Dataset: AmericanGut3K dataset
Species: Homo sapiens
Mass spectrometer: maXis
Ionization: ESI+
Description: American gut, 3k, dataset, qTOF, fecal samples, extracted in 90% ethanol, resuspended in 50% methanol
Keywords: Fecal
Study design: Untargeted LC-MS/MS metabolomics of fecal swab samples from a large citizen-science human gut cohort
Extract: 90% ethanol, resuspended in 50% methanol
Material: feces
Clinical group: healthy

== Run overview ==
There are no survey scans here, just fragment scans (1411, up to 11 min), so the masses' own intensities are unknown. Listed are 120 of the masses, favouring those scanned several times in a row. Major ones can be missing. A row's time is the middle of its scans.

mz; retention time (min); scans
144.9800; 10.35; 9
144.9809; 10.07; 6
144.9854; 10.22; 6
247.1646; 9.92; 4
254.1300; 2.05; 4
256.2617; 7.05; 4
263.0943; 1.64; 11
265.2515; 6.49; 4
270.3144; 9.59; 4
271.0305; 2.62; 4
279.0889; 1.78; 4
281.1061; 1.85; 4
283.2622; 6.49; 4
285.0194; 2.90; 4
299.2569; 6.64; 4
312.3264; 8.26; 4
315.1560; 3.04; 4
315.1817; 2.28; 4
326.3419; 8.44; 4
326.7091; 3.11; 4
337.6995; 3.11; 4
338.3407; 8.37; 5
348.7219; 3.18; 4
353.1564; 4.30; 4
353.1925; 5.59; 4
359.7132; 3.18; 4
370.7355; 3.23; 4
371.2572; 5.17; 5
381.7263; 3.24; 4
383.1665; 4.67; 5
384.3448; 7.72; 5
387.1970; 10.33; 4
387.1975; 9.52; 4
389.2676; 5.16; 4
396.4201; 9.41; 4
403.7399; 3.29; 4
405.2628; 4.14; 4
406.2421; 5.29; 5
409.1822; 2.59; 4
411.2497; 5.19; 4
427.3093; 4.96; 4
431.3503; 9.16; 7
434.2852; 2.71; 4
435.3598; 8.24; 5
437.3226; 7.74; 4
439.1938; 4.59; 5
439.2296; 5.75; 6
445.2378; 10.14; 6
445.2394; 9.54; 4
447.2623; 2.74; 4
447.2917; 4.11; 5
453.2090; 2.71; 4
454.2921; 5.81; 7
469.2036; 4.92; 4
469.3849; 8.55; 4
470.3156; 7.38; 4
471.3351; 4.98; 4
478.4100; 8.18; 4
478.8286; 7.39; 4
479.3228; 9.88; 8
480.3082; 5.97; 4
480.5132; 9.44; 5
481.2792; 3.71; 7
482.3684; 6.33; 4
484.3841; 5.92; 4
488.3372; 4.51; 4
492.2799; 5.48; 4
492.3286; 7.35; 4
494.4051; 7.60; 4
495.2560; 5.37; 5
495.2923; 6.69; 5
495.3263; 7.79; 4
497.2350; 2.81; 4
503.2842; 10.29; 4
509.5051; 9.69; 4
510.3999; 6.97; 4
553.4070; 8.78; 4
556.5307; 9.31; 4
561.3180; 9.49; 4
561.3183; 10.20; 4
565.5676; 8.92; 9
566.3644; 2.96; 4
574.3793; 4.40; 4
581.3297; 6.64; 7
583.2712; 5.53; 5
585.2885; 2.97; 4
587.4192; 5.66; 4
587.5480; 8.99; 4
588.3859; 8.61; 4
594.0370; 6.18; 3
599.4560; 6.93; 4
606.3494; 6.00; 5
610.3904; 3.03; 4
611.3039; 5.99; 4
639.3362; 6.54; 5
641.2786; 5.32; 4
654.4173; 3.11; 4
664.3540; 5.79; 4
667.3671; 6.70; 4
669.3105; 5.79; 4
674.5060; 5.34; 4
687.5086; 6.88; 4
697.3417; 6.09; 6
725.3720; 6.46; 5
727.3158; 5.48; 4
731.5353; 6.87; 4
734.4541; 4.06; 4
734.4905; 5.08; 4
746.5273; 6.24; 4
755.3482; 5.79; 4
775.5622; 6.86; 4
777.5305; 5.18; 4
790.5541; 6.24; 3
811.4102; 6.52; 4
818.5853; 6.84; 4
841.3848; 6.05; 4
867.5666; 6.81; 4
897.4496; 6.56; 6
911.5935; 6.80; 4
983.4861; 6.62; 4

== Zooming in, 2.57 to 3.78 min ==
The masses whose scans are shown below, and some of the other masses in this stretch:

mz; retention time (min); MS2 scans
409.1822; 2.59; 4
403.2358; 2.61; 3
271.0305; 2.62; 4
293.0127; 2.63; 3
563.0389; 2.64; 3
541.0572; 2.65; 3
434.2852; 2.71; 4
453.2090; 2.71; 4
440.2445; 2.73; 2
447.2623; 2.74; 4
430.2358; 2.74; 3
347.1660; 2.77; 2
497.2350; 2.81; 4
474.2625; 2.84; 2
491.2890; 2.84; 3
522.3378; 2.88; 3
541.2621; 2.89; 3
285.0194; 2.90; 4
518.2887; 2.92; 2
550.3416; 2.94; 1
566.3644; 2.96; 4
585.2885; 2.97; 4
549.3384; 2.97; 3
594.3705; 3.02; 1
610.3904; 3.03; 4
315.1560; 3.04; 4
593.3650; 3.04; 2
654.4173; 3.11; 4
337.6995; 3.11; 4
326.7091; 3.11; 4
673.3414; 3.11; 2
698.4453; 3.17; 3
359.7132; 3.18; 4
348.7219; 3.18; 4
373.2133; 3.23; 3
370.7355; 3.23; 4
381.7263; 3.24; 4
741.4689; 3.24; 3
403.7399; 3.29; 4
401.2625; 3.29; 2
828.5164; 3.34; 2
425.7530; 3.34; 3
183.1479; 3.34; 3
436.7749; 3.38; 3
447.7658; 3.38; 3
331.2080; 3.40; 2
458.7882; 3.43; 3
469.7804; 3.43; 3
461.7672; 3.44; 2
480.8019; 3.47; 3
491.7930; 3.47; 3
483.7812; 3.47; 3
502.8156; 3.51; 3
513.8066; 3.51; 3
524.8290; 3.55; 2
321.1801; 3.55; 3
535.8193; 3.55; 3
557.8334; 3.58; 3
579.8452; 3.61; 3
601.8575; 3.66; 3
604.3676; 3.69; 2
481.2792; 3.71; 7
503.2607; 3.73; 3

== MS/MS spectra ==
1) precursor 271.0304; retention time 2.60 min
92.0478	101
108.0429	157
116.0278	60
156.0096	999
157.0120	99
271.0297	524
Putatively sulfamethizole (C9H10N4O2S2, [M+H]+): Cc1nnc(NS(=O)(=O)c2ccc(N)cc2)s1.
Peak formulas, by exact mass:
- 271.0297 = C9H11N4O2S2+ (precursor)
- 156.0096 = C4H4N4OS+•
- 116.0278 = C3H6N3S+ (loss of C6H5NO2S)
- 108.0429 = C4H4N4+•

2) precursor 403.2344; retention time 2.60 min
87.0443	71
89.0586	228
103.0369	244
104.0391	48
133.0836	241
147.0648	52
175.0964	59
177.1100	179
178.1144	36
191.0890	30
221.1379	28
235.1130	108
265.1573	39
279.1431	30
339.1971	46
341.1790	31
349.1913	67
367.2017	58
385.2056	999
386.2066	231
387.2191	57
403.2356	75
Probably not a sample metabolite as such: magnesium adduct ion, MgC14H36N4O6Na+.

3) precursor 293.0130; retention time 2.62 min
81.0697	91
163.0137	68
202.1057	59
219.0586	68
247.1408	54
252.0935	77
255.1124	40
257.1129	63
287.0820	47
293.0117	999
Elutes with scan 1, and the two masses fit one molecule, C9H10N4O2S2, as [M+H]+ there and [M+Na]+ here. The ion is then C9H10N4NaO2S2+.

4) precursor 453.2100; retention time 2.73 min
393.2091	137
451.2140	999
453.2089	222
Best ion formula, uncertain: C24H31F2O6+. A better scan would help confirm this. Much of the strong signal is not assigned to this ion.

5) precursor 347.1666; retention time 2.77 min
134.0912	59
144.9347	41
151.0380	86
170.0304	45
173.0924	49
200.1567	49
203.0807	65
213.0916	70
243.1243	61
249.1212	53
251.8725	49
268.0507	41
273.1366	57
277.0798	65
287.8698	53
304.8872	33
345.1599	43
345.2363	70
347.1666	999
Best ion formula, uncertain: C14H28NaO8+. Another ion of the same compound would help confirm this.

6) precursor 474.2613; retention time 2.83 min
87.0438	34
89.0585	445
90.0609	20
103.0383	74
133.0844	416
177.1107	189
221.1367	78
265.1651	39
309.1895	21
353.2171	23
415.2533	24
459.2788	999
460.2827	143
Small ions: 103.0383 C4H7O3+, 89.0585 C4H9O2+. Often a marker: 89.0585 (polyethylene glycol unit); isomers are possible.

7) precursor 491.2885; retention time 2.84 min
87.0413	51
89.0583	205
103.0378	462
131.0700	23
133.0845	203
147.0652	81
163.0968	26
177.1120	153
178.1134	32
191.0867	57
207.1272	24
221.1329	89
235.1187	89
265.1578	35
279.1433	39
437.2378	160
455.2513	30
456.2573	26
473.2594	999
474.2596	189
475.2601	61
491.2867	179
Best ion formula, uncertain: C28H44O5P+. The call may need more than this one scan.

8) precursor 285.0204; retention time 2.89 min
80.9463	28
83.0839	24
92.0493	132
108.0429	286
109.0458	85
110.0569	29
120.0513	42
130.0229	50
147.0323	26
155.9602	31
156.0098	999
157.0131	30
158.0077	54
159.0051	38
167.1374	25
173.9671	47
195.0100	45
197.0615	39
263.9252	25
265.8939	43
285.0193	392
Likely Sulfachloropyridazine, Nc1ccc(S(=O)(=O)Nc2ccc(Cl)nn2)cc1 or a close isomer (C10H9ClN4O2S, [M+H]+). A better scan would help confirm this.
Peak formulas, by exact mass:
- 285.0193 = C10H10ClN4O2S+ (precursor)
- 156.0098 = C4H4N4OS+•
- 108.0429 = C4H4N4+•
- 92.0493 = C6H6N+ (loss of C4H4ClN3O2S)

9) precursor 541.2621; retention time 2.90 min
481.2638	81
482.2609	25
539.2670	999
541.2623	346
Best ion formula, uncertain: C22H46KO12+. A better scan would help confirm this. Much of the strong signal is not assigned to this ion.

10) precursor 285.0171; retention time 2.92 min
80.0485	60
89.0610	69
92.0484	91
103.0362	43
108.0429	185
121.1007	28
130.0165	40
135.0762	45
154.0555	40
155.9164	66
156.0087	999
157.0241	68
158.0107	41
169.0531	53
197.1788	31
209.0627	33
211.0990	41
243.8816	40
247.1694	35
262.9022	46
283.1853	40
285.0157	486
Tentative formulas, best first: C10H9N2O6S+, score 0.14.

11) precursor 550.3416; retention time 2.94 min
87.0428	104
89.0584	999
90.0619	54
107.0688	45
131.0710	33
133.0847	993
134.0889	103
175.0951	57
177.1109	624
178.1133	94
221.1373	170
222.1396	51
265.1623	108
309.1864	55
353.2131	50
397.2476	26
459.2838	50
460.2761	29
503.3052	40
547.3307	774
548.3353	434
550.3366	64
Ion C23H52NO13+, likely [M+NH4]+ of C23H48O13; structure open.

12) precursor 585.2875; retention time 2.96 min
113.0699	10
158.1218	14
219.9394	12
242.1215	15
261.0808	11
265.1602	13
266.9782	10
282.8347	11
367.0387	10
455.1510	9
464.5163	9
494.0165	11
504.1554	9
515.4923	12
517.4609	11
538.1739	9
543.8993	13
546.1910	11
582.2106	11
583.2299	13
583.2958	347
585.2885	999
Best ion formula, uncertain: C24H50KO13+. A better scan would help confirm this.

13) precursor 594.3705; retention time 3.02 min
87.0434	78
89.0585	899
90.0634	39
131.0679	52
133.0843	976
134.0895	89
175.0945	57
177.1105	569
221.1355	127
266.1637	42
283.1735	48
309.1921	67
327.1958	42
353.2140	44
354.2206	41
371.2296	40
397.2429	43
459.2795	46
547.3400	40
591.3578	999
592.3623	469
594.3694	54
Best ion formula, uncertain: C25H56NO14+. A better scan would help confirm this. Much of the strong signal is not assigned to this ion.

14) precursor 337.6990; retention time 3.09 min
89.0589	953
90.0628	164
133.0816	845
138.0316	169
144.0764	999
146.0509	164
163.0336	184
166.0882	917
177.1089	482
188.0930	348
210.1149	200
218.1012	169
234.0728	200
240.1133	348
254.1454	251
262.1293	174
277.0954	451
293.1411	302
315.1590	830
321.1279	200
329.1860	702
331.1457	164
Small ions: 89.0589 C4H9O2+. Often a marker: 89.0589 (polyethylene glycol unit); isomers are possible.

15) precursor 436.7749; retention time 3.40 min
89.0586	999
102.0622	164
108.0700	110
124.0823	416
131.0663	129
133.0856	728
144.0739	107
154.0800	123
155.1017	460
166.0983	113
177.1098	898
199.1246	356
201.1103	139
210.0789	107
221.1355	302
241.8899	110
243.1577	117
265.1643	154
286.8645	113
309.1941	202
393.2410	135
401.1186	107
Small ions: 89.0586 C4H9O2+. Often a marker: 89.0586 (polyethylene glycol unit); isomers are possible.

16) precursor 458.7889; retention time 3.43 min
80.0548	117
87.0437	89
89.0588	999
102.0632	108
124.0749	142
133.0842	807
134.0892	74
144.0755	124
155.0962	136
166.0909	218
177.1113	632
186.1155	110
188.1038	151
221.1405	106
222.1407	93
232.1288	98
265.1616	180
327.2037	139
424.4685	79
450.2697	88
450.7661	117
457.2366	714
Small ions: 144.0755 C5H10N3O2+, 89.0588 C4H9O2+, 87.0437 C4H7O2+. Often a marker: 89.0588 (polyethylene glycol unit); isomers are possible.

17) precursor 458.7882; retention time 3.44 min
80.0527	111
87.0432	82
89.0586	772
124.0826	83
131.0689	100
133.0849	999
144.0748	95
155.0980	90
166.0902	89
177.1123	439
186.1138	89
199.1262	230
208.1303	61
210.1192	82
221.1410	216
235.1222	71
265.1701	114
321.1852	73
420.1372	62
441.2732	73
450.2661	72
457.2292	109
Small ions: 89.0586 C4H9O2+, 87.0432 C4H7O2+. Often a marker: 89.0586 (polyethylene glycol unit); isomers are possible.

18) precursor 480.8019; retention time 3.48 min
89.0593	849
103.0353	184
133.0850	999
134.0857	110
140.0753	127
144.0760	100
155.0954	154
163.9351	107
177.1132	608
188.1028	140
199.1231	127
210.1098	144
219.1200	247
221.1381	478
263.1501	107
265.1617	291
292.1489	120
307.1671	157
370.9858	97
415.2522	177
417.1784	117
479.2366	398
Small ions: 144.0760 C5H10N3O2+, 89.0593 C4H9O2+. Often a marker: 89.0593 (polyethylene glycol unit); isomers are possible.

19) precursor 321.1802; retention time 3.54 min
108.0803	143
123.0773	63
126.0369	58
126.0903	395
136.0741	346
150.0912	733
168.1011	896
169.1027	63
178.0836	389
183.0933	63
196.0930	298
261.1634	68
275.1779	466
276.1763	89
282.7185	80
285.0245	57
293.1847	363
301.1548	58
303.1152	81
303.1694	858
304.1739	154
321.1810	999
Ion C17H25N2O4+, likely [M+H]+ of C17H24N2O4; structure open. A better scan would help confirm this.
Peak formulas, by exact mass:
- 321.1810 = C17H25N2O4+ (precursor)
- 303.1694 = C17H23N2O3+ (loss of H2O)
- 293.1847 = C16H25N2O3+ (loss of CO)
- 168.1011 = C9H14NO2+ (loss of C8H11NO2)
- 150.0912 = C9H12NO+ (loss of C8H13NO3)
- 126.0903 = C7H12NO+ (loss of C10H13NO3)
- 108.0803 = C7H10N+

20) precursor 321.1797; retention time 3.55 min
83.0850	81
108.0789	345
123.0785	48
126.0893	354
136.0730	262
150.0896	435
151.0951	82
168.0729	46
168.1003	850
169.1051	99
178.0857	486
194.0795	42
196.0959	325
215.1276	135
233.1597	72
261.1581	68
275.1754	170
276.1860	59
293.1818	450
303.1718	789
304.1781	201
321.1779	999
Best ion formula, uncertain: C17H25N2O4+. A better scan would help confirm this.

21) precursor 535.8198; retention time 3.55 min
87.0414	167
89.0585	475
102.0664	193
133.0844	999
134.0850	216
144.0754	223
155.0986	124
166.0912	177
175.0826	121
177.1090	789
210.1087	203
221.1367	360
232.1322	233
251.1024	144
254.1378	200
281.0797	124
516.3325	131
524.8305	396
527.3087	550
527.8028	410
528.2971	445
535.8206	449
Small ions: 144.0754 C5H10N3O2+, 89.0585 C4H9O2+. Often a marker: 89.0585 (polyethylene glycol unit); isomers are possible.

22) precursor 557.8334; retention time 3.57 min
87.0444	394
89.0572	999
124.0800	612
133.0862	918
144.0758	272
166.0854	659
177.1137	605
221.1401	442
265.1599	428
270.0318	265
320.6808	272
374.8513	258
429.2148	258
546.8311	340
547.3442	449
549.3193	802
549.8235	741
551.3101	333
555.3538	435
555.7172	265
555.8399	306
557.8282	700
Small ions: 144.0758 C5H10N3O2+, 133.0862 C6H13O3+, 87.0444 C4H7O2+. Often a marker: 133.0862 (polyethylene glycol unit); isomers are possible.

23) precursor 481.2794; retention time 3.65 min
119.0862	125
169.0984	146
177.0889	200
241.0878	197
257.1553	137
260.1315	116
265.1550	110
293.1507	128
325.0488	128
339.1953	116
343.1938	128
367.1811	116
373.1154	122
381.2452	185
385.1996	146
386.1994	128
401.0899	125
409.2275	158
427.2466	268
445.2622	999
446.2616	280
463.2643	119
Neutral losses: 3 H2O to 427.2466. Small ions: 119.0862 C9H11+.

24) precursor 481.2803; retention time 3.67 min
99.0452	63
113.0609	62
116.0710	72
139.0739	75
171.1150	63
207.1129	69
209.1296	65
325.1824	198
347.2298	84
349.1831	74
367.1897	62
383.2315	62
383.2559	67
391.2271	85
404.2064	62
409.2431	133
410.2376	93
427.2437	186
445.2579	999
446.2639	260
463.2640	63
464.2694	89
Neutral losses: 2 H2O to 445.2579. Small ions: 116.0710 C5H10NO2+.

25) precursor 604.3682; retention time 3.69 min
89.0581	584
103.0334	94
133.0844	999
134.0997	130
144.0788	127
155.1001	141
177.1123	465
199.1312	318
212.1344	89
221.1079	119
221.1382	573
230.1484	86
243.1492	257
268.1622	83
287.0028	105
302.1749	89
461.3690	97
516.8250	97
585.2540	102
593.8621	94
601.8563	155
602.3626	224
Best ion formula, uncertain: C30H54NO11+. Much of the strong signal is not assigned to this ion.

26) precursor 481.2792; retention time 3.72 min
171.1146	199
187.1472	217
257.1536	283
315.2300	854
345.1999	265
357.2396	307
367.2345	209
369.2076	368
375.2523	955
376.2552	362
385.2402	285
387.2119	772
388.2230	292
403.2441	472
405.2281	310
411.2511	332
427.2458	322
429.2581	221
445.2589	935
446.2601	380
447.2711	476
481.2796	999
Ion C26H41O8+, likely [M+H]+ of C26H40O8; structure open.

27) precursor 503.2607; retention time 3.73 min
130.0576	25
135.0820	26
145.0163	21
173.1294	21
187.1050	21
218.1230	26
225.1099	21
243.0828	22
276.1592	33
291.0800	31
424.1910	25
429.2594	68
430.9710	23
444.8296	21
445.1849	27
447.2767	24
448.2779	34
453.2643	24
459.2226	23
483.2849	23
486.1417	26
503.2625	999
Elutes with scan 26, and the two masses fit one molecule, C26H40O8, as [M+H]+ there and [M+Na]+ here. So this ion is probably C26H40NaO8+.

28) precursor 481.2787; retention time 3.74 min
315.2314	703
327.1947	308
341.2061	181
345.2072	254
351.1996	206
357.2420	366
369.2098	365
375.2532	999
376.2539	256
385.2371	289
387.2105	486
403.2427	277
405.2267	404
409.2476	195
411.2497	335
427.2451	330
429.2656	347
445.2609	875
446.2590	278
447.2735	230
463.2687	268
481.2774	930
Ion C26H41O8+, likely [M+H]+ of C26H40O8; structure open.

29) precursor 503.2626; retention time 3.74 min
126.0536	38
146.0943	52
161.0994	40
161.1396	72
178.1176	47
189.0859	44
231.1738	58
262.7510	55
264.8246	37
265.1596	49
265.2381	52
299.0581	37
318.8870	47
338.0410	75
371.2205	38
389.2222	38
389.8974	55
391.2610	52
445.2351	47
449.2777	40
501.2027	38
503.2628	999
Comes out with scan 26, and together they fit one molecule, C26H40O8, as [M+H]+ there and [M+Na]+ here. The ion is then C26H40NaO8+.

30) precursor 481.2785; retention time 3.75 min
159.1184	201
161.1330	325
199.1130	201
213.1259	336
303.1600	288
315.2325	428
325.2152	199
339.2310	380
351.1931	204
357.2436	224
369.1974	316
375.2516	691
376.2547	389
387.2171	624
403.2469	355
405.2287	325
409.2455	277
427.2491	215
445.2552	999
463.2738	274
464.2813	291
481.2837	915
Neutral losses: 2 H2O to 445.2552. Small ions: 161.1330 C12H17+.

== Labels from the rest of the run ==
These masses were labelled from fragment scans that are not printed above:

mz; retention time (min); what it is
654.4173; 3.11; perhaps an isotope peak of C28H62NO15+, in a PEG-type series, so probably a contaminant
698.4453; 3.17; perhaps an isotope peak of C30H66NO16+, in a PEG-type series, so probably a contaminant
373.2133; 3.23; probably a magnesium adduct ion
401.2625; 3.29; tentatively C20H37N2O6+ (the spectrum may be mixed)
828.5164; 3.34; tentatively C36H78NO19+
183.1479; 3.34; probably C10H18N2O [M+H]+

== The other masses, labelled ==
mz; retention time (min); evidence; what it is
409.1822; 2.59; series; probably an ethoxylated polymer, in a series with steps of C2H4O
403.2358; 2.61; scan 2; probably a magnesium adduct ion, in a PEG-type series, so probably a contaminant
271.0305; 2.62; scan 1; putatively sulfamethizole, C9H10N4O2S2 [M+H]+, often an added standard
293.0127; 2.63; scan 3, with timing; probably [M+Na]+ of the molecule that gives 271.0305 (putatively sulfamethizole), often an added standard
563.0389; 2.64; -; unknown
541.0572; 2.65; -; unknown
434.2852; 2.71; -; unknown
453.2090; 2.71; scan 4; tentatively C24H31F2O6+ (the spectrum may be mixed), in a PEG-type series, so probably a contaminant
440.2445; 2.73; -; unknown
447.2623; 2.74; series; probably an ethoxylated polymer, in a series with steps of C2H4O
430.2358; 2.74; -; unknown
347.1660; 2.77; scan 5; tentatively C14H28NaO8+
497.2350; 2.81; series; probably an ethoxylated polymer, in a series with steps of C2H4O
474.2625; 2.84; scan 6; unknown
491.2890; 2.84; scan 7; tentatively C28H44O5P+, in a PEG-type series, so probably a contaminant
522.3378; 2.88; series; probably an ethoxylated polymer, in a series with steps of C2H4O
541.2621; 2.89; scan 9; tentatively C22H46KO12+ (the spectrum may be mixed), in a PEG-type series, so probably a contaminant
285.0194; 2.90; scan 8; likely Sulfachloropyridazine or an isomer, C10H9ClN4O2S [M+H]+, often an added standard
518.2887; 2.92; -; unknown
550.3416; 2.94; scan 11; probably C23H48O13 [M+NH4]+
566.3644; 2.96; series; probably an ethoxylated polymer, in a series with steps of C2H4O
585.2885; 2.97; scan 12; tentatively C24H50KO13+, in a PEG-type series, so probably a contaminant
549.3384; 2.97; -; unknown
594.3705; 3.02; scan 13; tentatively C25H56NO14+ (the spectrum may be mixed)
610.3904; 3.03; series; probably an ethoxylated polymer, in a series with steps of C2H4O
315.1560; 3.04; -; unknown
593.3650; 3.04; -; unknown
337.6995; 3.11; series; probably an ethoxylated polymer, in a series with steps of C2H4O
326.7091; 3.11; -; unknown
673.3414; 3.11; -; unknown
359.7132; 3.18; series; probably an ethoxylated polymer, in a series with steps of C2H4O
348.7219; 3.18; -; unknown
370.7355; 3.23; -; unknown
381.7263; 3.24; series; probably an ethoxylated polymer, in a series with steps of C2H4O
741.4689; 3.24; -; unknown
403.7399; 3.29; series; probably an ethoxylated polymer, in a series with steps of C2H4O
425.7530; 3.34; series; probably an ethoxylated polymer, in a series with steps of C2H4O
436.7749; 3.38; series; probably an ethoxylated polymer, in a series with steps of C2H4O
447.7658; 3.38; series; probably an ethoxylated polymer, in a series with steps of C2H4O
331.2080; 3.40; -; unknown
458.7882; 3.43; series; probably an ethoxylated polymer, in a series with steps of C2H4O
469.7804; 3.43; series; probably an ethoxylated polymer, in a series with steps of C2H4O
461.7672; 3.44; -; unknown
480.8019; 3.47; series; probably an ethoxylated polymer, in a series with steps of C2H4O
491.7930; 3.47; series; probably an ethoxylated polymer, in a series with steps of C2H4O
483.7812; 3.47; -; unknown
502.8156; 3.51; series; probably an ethoxylated polymer, in a series with steps of C2H4O
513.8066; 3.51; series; probably an ethoxylated polymer, in a series with steps of C2H4O
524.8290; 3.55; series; probably an ethoxylated polymer, in a series with steps of C2H4O
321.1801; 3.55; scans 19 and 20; probably C17H24N2O4 [M+H]+
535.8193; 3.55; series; probably an ethoxylated polymer, in a series with steps of C2H4O
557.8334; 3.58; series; probably an ethoxylated polymer, in a series with steps of C2H4O
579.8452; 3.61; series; probably an ethoxylated polymer, in a series with steps of C2H4O
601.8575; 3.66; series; probably an ethoxylated polymer, in a series with steps of C2H4O
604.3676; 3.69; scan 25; tentatively C30H54NO11+ (the spectrum may be mixed)
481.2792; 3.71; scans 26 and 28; probably C26H40O8 [M+H]+
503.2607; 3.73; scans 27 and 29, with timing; probably [M+Na]+ of the molecule that gives 481.2792 (C26H40O8)

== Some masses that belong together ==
- At 2.62 min, 2 masses probably come from one molecule, putatively sulfamethizole (C9H10N4O2S2), often an added standard: 271.0305 [M+H]+ and 293.0127 [M+Na]+.
- At 3.71 min, 2 masses probably come from one molecule, C26H40O8: 481.2792 [M+H]+ and 503.2607 [M+Na]+.